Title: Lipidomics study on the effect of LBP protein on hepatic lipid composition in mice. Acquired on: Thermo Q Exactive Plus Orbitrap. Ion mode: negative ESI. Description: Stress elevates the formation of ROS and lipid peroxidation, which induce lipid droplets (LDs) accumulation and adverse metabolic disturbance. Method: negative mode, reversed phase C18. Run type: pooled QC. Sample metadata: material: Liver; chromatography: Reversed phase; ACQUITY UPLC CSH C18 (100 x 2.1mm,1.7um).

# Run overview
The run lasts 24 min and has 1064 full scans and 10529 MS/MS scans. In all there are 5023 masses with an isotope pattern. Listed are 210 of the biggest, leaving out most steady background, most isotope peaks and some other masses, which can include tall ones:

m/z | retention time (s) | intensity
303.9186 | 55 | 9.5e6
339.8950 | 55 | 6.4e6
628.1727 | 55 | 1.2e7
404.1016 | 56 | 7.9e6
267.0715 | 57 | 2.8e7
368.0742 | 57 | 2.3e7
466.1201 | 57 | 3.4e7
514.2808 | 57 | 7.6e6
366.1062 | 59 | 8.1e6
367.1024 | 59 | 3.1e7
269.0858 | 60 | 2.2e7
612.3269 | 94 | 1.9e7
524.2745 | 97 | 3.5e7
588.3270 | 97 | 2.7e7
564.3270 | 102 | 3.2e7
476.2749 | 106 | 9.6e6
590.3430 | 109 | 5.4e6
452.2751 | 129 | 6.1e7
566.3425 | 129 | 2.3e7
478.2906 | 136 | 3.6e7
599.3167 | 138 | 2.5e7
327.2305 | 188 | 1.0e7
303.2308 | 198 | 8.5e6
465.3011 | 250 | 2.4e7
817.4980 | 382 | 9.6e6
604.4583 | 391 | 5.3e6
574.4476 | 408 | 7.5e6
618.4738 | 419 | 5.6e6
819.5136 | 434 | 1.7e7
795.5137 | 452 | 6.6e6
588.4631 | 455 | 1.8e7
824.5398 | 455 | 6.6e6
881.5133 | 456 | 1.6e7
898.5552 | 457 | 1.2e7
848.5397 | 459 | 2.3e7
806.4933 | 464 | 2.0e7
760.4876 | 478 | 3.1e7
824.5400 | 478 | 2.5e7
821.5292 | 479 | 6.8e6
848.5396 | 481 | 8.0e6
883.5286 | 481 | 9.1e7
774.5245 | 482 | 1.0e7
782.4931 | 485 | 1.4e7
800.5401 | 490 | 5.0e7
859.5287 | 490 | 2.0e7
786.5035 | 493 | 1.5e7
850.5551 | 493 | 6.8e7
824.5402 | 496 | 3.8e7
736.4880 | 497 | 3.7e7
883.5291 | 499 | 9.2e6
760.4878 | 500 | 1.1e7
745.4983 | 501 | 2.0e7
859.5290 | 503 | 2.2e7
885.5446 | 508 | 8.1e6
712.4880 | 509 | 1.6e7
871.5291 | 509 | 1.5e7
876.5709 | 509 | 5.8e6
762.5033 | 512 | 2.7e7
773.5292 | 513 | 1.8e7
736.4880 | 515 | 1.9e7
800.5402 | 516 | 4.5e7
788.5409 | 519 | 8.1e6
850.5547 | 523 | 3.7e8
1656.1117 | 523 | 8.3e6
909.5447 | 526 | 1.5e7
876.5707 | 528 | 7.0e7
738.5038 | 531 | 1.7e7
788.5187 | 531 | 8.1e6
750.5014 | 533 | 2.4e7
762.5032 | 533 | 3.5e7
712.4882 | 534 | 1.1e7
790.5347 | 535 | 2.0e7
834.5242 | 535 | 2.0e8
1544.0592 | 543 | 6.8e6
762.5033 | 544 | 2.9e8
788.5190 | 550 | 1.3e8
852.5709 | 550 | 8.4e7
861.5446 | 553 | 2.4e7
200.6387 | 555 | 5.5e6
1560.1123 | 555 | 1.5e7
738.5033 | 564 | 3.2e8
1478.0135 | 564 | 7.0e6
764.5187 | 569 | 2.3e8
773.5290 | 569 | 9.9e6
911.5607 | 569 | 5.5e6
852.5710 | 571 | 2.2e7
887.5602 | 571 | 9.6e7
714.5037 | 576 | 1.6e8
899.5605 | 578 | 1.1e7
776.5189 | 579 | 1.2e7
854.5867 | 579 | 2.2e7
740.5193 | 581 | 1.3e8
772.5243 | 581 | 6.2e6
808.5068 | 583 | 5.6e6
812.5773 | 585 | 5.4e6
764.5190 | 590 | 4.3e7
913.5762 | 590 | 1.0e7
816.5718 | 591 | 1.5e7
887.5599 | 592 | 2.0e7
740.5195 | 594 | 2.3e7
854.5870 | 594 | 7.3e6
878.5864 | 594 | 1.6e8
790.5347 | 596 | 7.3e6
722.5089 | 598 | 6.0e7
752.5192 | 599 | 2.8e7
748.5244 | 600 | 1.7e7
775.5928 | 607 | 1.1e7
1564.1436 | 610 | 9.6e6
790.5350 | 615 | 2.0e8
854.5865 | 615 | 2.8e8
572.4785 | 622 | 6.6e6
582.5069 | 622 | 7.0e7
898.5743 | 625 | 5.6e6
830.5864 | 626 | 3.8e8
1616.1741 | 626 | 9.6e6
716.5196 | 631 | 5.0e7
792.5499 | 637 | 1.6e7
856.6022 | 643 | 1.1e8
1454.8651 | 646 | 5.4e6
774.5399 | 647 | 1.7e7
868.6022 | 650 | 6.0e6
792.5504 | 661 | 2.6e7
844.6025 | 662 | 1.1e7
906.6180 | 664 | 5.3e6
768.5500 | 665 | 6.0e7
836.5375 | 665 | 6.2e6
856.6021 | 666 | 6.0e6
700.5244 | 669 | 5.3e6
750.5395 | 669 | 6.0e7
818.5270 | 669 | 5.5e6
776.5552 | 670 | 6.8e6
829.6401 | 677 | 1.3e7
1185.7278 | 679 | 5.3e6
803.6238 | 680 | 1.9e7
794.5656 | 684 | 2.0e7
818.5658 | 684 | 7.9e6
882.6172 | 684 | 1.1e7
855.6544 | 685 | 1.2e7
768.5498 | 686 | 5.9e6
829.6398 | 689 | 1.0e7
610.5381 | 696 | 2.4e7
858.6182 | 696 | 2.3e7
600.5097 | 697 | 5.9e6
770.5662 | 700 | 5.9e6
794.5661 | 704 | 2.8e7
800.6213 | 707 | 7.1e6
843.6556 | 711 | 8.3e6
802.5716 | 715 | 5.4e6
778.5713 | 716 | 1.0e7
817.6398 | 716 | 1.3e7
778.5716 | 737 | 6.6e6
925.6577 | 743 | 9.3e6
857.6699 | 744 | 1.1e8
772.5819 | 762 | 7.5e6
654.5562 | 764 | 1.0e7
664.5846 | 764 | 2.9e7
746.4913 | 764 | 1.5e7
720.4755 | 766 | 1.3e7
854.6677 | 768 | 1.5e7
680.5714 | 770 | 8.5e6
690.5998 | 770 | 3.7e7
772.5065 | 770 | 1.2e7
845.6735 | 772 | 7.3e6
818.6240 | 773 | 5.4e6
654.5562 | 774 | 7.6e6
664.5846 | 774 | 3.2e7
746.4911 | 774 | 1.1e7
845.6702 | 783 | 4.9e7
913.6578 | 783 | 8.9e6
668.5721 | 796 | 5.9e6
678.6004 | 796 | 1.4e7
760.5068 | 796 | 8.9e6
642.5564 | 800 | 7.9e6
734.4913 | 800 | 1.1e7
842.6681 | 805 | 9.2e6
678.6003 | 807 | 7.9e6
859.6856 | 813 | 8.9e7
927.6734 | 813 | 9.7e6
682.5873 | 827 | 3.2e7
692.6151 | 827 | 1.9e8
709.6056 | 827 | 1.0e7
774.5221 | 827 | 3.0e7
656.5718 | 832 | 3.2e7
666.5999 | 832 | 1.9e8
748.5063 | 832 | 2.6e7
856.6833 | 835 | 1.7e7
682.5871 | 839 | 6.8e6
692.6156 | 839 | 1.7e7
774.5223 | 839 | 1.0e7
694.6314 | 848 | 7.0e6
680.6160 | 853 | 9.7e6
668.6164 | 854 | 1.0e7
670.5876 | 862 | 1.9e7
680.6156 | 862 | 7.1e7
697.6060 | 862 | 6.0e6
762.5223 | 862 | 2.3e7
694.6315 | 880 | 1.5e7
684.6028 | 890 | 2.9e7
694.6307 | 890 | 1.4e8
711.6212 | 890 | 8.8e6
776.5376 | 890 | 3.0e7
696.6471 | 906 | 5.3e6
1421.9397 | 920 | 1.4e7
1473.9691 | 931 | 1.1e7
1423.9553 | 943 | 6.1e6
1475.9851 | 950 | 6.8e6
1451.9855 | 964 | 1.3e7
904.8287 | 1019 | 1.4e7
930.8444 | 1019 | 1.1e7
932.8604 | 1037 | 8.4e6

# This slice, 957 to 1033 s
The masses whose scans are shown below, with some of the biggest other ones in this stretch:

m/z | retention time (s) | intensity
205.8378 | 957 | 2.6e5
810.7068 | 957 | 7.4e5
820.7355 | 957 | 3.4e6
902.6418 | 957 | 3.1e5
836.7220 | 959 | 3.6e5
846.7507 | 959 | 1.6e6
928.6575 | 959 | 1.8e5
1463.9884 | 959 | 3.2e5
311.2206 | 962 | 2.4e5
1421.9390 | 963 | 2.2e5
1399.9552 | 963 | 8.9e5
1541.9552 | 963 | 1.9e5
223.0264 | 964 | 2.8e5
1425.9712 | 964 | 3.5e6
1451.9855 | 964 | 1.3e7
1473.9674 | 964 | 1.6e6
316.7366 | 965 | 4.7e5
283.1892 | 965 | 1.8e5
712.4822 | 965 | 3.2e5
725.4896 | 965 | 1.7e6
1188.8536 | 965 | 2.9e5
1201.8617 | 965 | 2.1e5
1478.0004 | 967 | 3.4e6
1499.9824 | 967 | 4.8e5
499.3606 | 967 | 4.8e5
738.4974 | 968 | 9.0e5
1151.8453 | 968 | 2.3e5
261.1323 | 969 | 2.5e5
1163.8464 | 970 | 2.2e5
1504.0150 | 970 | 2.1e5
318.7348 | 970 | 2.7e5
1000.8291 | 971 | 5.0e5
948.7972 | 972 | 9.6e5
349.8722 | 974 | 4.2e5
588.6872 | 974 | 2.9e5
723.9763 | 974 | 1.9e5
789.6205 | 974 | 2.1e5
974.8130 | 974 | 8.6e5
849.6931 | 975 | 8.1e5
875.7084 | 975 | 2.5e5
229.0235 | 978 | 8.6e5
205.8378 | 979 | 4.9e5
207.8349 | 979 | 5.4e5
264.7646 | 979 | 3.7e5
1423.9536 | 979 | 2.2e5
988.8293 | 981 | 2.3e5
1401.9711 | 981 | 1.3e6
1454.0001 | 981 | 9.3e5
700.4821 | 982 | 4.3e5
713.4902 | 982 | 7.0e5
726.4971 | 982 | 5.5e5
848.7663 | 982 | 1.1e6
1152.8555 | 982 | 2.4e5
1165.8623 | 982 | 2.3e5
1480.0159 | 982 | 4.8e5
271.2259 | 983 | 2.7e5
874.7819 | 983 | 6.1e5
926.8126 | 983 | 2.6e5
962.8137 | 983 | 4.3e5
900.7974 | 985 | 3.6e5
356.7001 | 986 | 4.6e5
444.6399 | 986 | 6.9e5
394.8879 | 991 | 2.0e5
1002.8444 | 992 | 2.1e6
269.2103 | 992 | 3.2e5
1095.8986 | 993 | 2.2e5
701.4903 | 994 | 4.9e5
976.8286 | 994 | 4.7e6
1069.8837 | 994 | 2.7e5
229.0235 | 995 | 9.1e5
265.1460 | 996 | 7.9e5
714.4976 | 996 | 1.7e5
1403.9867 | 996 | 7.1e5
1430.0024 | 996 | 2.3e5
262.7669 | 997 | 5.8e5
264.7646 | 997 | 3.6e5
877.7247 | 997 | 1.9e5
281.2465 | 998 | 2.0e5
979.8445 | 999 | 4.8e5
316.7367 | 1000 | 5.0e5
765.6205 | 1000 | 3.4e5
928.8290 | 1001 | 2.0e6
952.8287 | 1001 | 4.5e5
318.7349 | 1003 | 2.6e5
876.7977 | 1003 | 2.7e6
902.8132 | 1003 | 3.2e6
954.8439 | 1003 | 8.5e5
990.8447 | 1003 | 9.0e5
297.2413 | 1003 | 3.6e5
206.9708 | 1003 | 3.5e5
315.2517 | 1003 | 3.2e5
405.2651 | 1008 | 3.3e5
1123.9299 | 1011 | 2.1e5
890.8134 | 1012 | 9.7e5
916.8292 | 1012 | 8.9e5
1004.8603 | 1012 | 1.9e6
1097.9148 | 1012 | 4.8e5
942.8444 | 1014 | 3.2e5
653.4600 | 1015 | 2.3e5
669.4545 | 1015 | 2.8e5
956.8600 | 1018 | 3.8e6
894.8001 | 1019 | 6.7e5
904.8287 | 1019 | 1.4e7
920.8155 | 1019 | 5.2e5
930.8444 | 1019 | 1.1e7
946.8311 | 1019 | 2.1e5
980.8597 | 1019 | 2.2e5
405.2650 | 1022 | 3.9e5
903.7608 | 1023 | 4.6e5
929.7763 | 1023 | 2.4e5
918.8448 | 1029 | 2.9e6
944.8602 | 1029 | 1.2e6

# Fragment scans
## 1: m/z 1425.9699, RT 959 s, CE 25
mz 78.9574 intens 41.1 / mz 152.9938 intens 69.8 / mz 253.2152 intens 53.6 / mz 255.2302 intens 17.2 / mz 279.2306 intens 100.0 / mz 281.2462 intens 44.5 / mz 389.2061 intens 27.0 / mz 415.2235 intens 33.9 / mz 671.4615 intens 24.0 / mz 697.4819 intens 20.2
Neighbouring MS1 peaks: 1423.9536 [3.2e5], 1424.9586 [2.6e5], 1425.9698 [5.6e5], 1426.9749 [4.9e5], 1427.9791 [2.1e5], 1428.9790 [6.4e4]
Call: Best ion formula, uncertain: C79H143O17P2-. Class: Glycerophospholipids.
Peak formulas, by exact mass:
  m/z 389.2061 C19H34O6P-
  m/z 281.2462 C18H33O2-
  m/z 279.2306 C18H31O2-
  m/z 255.2302 C16H31O2-
  m/z 253.2152 C16H29O2-
  m/z 152.9938 C3H6O5P-

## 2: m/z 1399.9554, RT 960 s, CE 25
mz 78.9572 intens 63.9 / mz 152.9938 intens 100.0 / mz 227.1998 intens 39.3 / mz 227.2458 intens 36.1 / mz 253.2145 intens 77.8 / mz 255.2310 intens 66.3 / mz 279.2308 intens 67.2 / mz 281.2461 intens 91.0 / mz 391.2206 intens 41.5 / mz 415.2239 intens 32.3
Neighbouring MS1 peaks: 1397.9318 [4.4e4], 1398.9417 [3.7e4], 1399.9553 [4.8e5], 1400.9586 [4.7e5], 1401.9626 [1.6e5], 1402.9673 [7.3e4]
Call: Best ion formula, uncertain: C77H141O17P2-.
Peak formulas, by exact mass:
  m/z 415.2239 C28H31O3-
  m/z 281.2461 C18H33O2-
  m/z 279.2308 C18H31O2-
  m/z 255.2310 C16H31O2-
  m/z 253.2145 C16H29O2-
  m/z 227.1998 C14H27O2-
  m/z 152.9938 C3H6O5P-

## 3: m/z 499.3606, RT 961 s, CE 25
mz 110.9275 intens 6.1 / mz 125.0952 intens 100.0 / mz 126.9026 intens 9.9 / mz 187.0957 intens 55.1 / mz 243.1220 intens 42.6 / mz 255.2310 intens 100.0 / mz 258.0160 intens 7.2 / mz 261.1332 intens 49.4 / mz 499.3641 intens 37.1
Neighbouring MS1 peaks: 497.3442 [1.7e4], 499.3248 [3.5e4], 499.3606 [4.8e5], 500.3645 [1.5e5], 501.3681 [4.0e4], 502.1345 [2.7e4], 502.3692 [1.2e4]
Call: Ion formula C28H51O7-; adduct and structure open. Class: Glycerolipids.
Peak formulas, by exact mass:
  m/z 499.3641 precursor
  m/z 261.1332 C12H21O6-
  m/z 255.2310 C16H31O2-
  m/z 243.1220 C12H19O5-
  m/z 187.0957 C9H15O4-

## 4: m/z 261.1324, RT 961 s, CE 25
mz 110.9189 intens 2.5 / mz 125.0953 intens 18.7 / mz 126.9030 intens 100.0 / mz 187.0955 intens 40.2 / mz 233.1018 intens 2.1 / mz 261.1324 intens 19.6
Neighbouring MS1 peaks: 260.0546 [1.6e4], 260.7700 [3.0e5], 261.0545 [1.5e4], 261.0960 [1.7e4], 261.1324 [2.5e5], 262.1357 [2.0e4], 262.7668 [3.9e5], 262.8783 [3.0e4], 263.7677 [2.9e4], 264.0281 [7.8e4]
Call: Best ion formula, uncertain: C12H21O6-. A better scan would help confirm this. The spectrum may be mixed.

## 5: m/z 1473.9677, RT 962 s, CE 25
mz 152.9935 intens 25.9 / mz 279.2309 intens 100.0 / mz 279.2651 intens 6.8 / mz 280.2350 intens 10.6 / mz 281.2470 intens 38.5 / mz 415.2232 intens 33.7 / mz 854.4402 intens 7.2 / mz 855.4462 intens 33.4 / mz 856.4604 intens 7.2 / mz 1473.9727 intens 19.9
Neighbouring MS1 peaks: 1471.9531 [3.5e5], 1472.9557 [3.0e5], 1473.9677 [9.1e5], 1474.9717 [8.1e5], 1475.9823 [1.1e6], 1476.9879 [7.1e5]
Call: Best ion formula, uncertain: C83H143O17P2-.
Peak formulas, by exact mass:
  m/z 1473.9727 precursor
  m/z 415.2232 C21H36O6P-
  m/z 281.2470 C18H33O2-
  m/z 279.2309 C18H31O2-

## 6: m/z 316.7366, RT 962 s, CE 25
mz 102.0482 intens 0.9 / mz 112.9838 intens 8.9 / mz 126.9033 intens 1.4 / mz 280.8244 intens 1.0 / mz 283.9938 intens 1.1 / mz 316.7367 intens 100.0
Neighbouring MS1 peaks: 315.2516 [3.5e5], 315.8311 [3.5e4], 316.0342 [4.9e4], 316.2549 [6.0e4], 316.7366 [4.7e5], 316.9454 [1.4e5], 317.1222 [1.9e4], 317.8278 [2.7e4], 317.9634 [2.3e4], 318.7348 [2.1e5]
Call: Reads as inorganic or metal-containing ion.

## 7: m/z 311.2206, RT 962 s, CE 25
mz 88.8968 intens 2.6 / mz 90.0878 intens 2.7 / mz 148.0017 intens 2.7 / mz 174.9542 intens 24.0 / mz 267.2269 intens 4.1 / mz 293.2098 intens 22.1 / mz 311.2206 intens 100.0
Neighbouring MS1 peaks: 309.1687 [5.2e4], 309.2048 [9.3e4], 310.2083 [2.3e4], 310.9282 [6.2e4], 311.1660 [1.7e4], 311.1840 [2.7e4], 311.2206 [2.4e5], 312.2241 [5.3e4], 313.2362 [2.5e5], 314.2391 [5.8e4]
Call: Best ion formula, uncertain: C18H31O4-.

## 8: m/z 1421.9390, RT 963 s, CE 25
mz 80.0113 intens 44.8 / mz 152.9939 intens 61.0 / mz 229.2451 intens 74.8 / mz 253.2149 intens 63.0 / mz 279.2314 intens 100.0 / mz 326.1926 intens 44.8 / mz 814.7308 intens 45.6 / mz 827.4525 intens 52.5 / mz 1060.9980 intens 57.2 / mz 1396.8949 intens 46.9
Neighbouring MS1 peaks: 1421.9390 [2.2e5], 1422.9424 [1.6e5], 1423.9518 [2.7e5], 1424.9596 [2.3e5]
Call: A weak lead: CL 70:7, C79H140O17P2, [M-H]-. A better scan would help confirm this.
Peak formulas, by exact mass:
  m/z 279.2314 C18H31O2-
  m/z 253.2149 C16H29O2-
  m/z 152.9939 C3H6O5P-

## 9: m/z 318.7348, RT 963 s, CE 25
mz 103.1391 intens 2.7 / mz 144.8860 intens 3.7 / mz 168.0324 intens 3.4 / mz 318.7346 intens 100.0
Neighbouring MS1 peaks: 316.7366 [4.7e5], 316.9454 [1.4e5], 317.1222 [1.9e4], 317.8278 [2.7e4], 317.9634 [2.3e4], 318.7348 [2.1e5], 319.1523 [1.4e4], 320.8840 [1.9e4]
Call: Reads as inorganic or metal-containing ion. A better scan would help confirm this.

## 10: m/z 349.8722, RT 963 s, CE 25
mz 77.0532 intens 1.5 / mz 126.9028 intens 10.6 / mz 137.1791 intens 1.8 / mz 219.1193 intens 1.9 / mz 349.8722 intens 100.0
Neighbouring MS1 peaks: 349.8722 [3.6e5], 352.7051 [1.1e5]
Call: Reads as inorganic or metal-containing ion. A better scan would help confirm this.

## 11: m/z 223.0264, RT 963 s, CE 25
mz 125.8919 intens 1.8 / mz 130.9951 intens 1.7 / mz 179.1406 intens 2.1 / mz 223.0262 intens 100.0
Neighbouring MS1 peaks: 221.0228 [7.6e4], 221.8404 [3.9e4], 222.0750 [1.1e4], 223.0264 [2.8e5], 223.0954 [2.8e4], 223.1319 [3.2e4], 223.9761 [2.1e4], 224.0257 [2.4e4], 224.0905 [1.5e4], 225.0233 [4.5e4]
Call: Reads as inorganic or metal-containing ion. A better scan would help confirm this.

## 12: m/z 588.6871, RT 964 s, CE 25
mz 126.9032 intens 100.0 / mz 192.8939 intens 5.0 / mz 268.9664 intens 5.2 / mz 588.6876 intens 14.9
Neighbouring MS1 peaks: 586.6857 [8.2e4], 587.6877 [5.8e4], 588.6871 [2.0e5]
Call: Reads as inorganic or metal-containing ion. A better scan would help confirm this.

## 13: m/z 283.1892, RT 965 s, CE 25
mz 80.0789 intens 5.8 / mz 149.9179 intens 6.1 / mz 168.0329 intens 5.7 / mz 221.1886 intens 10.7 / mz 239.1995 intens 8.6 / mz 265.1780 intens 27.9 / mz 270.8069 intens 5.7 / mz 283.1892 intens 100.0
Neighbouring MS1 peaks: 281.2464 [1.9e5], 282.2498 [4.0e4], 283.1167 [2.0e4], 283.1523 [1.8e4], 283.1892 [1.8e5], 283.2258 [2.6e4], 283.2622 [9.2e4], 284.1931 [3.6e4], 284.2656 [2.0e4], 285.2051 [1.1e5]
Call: Likely formula C16H28O4 ([M-H]-, ion C16H27O4-). Class: Fatty Acyls.
Peak formulas, by exact mass:
  m/z 283.1892 precursor
  m/z 265.1780 C16H25O3- loss of H2O
  m/z 239.1995 C15H27O2- loss of CO2
  m/z 221.1886 C15H25O- loss of CH2O3

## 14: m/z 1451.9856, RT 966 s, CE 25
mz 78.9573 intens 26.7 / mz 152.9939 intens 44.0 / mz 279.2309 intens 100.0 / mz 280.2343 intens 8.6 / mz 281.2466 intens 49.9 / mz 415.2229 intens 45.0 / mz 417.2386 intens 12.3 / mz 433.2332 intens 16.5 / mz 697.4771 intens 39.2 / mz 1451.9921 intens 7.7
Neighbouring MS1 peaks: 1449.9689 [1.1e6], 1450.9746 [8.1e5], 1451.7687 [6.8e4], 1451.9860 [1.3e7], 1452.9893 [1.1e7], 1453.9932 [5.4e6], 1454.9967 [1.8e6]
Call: Best ion formula, uncertain: C81H145O17P2-.
Peak formulas, by exact mass:
  m/z 1451.9921 precursor
  m/z 433.2332 C21H38O7P-
  m/z 417.2386 C21H38O6P-
  m/z 415.2229 C21H36O6P-
  m/z 281.2466 C18H33O2-
  m/z 279.2309 C18H31O2-
  m/z 152.9939 C3H6O5P-

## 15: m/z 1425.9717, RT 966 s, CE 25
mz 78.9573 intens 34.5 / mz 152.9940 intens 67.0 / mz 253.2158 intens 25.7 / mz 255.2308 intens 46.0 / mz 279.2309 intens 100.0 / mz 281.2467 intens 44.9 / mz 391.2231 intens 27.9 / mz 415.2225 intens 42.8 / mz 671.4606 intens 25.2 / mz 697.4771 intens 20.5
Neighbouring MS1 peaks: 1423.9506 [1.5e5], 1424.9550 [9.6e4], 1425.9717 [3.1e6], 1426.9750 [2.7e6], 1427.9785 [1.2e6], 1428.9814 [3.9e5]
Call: Best ion formula, uncertain: C79H143O17P2-. Class: Glycerophospholipids.
Peak formulas, by exact mass:
  m/z 415.2225 C21H36O6P-
  m/z 391.2231 C19H36O6P-
  m/z 281.2467 C18H33O2-
  m/z 279.2309 C18H31O2-
  m/z 255.2308 C16H31O2-
  m/z 253.2158 C16H29O2-
  m/z 152.9940 C3H6O5P-

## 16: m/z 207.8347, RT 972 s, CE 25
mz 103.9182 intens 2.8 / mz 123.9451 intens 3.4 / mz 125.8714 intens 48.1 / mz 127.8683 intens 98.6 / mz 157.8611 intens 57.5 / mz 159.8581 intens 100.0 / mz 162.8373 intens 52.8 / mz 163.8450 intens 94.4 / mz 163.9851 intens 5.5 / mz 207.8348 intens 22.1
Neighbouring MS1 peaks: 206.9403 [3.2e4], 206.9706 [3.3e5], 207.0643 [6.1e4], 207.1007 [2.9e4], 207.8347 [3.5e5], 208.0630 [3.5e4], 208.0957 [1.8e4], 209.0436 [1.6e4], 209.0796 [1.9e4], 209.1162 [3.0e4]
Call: Reads as inorganic or metal-containing ion.

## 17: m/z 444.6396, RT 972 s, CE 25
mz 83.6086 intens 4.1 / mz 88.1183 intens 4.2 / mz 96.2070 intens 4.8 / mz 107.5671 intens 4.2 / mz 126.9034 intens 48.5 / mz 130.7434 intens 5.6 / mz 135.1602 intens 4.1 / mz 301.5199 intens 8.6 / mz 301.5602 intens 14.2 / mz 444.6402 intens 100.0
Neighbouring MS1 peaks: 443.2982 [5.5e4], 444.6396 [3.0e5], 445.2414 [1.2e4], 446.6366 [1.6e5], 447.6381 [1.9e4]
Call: Reads as inorganic or metal-containing ion. A better scan would help confirm this.

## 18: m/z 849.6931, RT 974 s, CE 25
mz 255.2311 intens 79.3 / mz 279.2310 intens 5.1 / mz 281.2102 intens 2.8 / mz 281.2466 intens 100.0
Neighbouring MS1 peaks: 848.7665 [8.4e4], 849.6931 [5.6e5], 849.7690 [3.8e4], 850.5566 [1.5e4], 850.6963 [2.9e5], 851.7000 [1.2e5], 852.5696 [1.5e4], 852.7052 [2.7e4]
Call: Best ion formula, uncertain: C55H93O6-.
Peak formulas, by exact mass:
  m/z 281.2466 C18H33O2-
  m/z 279.2310 C18H31O2-
  m/z 255.2311 C16H31O2-

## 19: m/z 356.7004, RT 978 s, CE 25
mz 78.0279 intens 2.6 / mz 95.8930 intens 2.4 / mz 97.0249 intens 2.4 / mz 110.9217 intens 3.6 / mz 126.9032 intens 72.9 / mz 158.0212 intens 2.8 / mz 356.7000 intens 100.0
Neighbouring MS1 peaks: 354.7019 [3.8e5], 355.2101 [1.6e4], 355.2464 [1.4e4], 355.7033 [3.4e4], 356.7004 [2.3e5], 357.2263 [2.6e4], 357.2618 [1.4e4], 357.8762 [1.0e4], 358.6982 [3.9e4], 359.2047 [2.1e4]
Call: Reads as inorganic or metal-containing ion.

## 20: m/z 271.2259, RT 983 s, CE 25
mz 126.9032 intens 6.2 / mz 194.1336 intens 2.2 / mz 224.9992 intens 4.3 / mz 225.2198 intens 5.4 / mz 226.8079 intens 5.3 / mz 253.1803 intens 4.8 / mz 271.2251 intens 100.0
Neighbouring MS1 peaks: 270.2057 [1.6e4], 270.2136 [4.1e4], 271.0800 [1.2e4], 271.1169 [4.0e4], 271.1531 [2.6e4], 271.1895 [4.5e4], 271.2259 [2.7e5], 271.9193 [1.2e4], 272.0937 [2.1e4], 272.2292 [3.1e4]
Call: Best ion formula, uncertain: C16H31O3-. A better scan would help confirm this.

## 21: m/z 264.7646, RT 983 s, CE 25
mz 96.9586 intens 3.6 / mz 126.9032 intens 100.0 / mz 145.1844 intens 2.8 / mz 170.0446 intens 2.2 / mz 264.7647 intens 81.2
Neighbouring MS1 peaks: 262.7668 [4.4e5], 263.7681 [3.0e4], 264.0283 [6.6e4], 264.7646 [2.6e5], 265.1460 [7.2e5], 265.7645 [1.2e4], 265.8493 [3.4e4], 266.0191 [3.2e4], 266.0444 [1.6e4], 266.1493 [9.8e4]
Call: Reads as inorganic or metal-containing ion. The spectrum may be mixed.

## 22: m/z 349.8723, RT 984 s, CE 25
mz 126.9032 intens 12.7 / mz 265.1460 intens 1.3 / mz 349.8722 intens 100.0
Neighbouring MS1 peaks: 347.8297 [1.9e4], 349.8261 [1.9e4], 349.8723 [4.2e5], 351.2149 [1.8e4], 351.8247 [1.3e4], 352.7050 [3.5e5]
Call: Reads as inorganic or metal-containing ion. A better scan would help confirm this.

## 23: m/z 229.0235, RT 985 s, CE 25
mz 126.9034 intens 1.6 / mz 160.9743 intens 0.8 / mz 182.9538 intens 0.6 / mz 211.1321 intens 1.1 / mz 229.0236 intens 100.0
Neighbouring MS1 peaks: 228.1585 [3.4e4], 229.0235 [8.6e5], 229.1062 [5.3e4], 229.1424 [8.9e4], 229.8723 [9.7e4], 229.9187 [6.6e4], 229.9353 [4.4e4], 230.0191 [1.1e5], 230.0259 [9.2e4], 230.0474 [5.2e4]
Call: Reads as inorganic or metal-containing ion. A better scan would help confirm this.

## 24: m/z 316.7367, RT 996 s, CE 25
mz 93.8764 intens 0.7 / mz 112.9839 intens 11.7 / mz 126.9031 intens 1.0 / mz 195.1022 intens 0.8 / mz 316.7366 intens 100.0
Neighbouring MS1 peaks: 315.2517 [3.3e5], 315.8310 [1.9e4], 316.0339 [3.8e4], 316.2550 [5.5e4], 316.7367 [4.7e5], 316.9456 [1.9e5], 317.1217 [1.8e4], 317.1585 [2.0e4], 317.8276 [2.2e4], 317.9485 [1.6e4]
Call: Reads as inorganic or metal-containing ion.

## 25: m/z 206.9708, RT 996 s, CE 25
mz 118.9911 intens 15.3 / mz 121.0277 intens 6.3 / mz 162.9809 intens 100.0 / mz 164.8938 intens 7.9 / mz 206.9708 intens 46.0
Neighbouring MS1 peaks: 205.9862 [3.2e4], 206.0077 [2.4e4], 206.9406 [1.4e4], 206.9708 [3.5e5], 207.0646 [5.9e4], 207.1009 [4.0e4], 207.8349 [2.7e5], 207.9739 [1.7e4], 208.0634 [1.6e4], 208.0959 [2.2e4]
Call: Reads as inorganic or metal-containing ion. A better scan would help confirm this.

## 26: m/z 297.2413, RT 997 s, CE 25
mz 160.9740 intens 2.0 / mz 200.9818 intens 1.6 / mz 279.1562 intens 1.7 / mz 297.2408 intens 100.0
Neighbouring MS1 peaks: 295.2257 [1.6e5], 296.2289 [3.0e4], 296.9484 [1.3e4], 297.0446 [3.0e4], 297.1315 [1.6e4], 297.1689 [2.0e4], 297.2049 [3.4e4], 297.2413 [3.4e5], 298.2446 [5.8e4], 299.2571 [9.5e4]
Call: Best ion formula, uncertain: C18H33O3-. A better scan would help confirm this.

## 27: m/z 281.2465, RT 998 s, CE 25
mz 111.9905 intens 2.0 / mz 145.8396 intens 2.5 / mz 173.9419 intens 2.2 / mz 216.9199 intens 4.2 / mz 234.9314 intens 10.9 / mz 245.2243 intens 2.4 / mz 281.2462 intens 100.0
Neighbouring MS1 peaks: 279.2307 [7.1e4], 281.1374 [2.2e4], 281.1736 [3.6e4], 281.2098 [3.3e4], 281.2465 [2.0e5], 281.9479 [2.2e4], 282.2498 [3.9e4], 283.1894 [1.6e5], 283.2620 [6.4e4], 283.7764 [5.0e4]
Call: Best ion formula, uncertain: C18H33O2-. A better scan would help confirm this.

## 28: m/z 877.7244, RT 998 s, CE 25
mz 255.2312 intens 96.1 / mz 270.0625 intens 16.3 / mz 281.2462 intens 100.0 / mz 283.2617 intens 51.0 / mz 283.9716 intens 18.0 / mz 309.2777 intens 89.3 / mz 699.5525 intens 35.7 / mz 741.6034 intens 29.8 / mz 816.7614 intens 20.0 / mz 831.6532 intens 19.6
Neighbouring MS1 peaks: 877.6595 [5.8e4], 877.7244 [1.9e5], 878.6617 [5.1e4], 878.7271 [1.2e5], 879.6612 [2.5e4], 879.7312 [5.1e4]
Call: Best ion formula, uncertain: C57H97O6-.
Peak formulas, by exact mass:
  m/z 699.5525 C44H75O6- loss of C13H22
  m/z 309.2777 C20H37O2-
  m/z 283.2617 C18H35O2-
  m/z 281.2462 C18H33O2-
  m/z 255.2312 C16H31O2-

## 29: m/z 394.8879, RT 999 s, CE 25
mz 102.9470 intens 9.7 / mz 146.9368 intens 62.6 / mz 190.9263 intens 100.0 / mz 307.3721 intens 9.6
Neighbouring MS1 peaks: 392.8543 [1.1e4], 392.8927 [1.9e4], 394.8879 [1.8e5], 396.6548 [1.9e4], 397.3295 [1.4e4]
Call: Reads as inorganic or metal-containing ion. A better scan would help confirm this.

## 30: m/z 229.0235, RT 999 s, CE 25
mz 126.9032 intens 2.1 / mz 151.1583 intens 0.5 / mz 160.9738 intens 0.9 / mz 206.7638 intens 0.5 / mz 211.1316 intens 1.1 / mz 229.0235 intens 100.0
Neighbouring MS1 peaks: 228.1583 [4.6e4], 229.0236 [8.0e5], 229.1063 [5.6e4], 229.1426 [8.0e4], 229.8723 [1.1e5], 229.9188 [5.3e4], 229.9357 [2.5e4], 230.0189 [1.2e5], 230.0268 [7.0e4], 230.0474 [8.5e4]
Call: Reads as inorganic or metal-containing ion.

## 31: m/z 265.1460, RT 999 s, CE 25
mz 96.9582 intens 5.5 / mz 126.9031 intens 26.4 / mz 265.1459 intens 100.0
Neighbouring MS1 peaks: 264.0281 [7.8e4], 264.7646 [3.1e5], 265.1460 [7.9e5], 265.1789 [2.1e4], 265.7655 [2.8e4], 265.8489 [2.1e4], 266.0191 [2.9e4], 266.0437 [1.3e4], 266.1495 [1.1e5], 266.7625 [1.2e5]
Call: Best ion formula, uncertain: C12H25O4S-.

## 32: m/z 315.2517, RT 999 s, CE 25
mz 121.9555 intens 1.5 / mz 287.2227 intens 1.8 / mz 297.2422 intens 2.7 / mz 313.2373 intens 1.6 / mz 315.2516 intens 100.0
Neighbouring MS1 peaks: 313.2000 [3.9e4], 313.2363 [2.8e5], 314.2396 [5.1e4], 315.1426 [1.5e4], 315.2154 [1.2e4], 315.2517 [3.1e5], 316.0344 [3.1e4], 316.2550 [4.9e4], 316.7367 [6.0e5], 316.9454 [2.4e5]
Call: Best ion formula, uncertain: C18H35O4-.

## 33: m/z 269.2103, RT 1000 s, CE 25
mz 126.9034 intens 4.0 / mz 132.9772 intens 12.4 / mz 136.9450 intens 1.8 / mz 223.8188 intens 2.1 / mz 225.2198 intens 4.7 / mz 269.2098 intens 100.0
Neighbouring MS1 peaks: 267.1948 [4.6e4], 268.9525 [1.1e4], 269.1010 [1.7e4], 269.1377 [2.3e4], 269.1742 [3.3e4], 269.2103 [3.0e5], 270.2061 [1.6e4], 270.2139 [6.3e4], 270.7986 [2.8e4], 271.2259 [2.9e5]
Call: Ion formula C16H29O3-; adduct and structure open. A better scan would help confirm this.

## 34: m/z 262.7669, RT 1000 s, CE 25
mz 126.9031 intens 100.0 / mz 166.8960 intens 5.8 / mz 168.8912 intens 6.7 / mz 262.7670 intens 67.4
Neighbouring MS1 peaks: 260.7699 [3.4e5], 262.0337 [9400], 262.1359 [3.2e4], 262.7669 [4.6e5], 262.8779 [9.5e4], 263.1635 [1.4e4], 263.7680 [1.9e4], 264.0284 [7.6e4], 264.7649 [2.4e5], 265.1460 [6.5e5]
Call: Reads as inorganic or metal-containing ion.

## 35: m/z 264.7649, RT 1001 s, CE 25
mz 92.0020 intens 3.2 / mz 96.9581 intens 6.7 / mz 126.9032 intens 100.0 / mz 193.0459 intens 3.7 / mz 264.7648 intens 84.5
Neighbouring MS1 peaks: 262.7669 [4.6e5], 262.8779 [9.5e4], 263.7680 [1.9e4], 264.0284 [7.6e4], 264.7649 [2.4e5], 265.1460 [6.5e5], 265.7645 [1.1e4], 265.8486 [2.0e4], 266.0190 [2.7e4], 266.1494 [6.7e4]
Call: Reads as inorganic or metal-containing ion. The spectrum may be mixed.

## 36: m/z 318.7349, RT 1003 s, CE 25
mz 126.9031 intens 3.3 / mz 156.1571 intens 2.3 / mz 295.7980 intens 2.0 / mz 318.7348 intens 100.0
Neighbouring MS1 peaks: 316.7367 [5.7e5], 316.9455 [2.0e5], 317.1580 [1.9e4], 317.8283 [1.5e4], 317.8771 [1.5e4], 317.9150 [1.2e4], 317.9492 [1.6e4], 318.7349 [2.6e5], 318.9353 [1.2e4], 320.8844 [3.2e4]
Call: Reads as inorganic or metal-containing ion. A better scan would help confirm this.

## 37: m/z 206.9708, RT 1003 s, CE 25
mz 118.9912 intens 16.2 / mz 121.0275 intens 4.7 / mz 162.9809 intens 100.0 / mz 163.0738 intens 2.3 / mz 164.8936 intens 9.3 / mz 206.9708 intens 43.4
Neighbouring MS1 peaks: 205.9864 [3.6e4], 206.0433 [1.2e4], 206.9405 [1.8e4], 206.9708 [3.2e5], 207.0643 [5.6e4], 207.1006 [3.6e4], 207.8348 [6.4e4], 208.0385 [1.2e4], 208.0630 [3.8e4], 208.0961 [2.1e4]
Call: Reads as inorganic or metal-containing ion. A better scan would help confirm this.

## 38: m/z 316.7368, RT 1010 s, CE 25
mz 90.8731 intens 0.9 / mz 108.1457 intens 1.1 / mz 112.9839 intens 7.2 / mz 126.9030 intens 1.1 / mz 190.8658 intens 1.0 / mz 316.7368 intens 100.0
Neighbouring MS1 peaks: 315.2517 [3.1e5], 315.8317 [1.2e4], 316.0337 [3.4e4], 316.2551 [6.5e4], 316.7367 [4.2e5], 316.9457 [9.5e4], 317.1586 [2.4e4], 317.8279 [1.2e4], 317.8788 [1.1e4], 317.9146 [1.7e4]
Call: Reads as inorganic or metal-containing ion.

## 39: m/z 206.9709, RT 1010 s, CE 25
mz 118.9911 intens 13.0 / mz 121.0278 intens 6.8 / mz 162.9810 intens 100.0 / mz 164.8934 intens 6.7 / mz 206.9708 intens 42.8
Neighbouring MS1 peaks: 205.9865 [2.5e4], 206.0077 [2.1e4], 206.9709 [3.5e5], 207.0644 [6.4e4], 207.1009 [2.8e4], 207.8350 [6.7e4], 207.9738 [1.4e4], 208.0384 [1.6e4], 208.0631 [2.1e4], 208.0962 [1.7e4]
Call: Reads as inorganic or metal-containing ion. A better scan would help confirm this.

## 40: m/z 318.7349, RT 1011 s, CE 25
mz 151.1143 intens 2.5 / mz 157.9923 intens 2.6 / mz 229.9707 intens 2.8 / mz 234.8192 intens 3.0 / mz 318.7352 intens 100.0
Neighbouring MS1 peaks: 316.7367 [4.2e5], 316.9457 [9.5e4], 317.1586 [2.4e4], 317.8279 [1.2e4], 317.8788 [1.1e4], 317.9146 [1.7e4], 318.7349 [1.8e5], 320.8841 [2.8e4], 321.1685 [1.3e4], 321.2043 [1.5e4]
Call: Reads as inorganic or metal-containing ion. A better scan would help confirm this.

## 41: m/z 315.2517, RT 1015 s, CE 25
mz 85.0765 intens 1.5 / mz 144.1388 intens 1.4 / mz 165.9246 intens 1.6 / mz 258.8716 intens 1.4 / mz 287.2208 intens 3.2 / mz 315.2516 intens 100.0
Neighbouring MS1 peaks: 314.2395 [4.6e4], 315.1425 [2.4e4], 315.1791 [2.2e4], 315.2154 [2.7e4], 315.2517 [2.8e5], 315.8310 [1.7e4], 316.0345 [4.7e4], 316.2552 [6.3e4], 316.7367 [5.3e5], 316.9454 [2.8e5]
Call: Best ion formula, uncertain: C18H35O4-. A better scan would help confirm this.

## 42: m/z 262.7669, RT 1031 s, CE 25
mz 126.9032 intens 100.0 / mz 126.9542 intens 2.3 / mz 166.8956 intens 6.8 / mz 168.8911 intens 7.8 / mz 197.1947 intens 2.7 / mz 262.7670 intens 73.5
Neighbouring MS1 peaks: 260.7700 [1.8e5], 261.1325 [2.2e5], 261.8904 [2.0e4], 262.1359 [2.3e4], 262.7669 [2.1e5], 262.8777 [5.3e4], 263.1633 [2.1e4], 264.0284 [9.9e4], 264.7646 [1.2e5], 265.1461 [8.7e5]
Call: Reads as inorganic or metal-containing ion.

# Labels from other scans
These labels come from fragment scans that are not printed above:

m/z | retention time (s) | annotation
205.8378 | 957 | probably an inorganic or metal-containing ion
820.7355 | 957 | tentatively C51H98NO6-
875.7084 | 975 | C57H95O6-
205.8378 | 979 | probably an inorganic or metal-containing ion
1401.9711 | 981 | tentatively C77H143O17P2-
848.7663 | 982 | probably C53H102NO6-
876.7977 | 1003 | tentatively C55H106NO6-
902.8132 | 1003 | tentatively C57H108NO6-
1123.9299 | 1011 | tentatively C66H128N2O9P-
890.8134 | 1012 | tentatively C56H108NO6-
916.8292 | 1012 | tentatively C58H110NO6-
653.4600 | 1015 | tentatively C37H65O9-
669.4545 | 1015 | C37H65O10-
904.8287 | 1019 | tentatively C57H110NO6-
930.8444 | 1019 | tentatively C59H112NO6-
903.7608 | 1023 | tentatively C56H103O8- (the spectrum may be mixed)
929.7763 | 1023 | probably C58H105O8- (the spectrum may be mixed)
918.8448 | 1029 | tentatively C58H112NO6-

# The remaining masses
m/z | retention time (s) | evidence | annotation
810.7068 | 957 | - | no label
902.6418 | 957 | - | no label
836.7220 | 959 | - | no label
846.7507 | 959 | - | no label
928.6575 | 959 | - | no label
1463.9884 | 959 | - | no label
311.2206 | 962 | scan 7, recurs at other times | tentatively C18H31O4- (perhaps background, or a peak's tail)
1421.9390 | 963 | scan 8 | tentatively CL 70:7, C79H140O17P2 [M-H]-
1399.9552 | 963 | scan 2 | tentatively C77H141O17P2-
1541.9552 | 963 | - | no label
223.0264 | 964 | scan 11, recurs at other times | probably an inorganic or metal-containing ion (perhaps background, or a peak's tail)
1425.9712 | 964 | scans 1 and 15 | tentatively C79H143O17P2-
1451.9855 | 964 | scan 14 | tentatively C81H145O17P2-
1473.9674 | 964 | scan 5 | tentatively C83H143O17P2-
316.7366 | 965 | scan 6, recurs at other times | probably an inorganic or metal-containing ion (perhaps background, or a peak's tail)
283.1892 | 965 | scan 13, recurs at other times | probably C16H28O4 [M-H]- (perhaps background, or a peak's tail)
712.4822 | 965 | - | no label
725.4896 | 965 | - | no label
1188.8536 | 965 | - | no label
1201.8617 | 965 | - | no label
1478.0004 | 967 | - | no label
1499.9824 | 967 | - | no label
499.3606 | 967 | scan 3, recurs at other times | C28H51O7- (perhaps background, or a peak's tail)
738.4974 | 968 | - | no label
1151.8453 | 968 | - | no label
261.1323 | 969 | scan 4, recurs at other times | tentatively C12H21O6- (the spectrum may be mixed) (perhaps background, or a peak's tail)
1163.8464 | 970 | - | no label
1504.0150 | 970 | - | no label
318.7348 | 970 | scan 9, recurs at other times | probably an inorganic or metal-containing ion (perhaps background, or a peak's tail)
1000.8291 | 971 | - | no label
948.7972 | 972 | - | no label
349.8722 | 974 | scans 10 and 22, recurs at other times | probably an inorganic or metal-containing ion (perhaps background, or a peak's tail)
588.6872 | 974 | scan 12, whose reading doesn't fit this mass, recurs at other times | no label (perhaps background, or a peak's tail)
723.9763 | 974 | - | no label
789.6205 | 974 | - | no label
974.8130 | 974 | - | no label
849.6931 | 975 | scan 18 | tentatively C55H93O6-
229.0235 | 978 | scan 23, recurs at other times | probably an inorganic or metal-containing ion (perhaps background, or a peak's tail)
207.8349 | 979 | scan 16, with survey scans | probably an isotope peak of 205.8378
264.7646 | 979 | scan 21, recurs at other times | probably an inorganic or metal-containing ion (perhaps background, or a peak's tail)
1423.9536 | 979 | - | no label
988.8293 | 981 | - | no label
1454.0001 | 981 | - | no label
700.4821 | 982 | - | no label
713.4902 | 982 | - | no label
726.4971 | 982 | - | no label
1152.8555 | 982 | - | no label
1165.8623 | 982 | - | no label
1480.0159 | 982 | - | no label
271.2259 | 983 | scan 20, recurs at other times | tentatively C16H31O3- (perhaps background, or a peak's tail)
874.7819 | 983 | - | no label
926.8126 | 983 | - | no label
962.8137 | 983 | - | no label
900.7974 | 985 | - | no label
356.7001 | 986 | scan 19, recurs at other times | probably an inorganic or metal-containing ion (perhaps background, or a peak's tail)
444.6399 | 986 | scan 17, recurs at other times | probably an inorganic or metal-containing ion (perhaps background, or a peak's tail)
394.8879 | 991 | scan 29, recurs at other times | probably an inorganic or metal-containing ion (perhaps background, or a peak's tail)
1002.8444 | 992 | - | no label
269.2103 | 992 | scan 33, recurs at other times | probably C16H29O3- (perhaps background, or a peak's tail)
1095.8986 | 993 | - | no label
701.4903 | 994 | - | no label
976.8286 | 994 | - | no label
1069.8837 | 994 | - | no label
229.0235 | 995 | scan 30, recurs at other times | probably an inorganic or metal-containing ion (perhaps background, or a peak's tail)
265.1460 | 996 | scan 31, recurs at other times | tentatively C12H25O4S- (perhaps background, or a peak's tail)
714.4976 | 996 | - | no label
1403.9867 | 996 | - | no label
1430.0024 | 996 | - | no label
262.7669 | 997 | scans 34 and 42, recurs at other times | probably an inorganic or metal-containing ion (perhaps background, or a peak's tail)
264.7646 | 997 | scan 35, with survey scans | probably an isotope peak of 262.7669
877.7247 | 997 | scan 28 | tentatively C57H97O6-
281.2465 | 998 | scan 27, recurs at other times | tentatively C18H33O2- (perhaps background, or a peak's tail)
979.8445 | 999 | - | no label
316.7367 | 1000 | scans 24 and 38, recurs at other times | probably an inorganic or metal-containing ion (perhaps background, or a peak's tail)
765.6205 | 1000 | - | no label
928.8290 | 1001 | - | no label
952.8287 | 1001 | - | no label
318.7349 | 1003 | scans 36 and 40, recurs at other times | probably an inorganic or metal-containing ion (perhaps background, or a peak's tail)
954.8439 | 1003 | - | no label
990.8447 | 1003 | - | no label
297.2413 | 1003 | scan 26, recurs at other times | tentatively C18H33O3- (perhaps background, or a peak's tail)
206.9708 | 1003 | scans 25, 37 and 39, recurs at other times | probably an inorganic or metal-containing ion (perhaps background, or a peak's tail)
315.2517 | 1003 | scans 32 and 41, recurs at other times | tentatively C18H35O4- (perhaps background, or a peak's tail)
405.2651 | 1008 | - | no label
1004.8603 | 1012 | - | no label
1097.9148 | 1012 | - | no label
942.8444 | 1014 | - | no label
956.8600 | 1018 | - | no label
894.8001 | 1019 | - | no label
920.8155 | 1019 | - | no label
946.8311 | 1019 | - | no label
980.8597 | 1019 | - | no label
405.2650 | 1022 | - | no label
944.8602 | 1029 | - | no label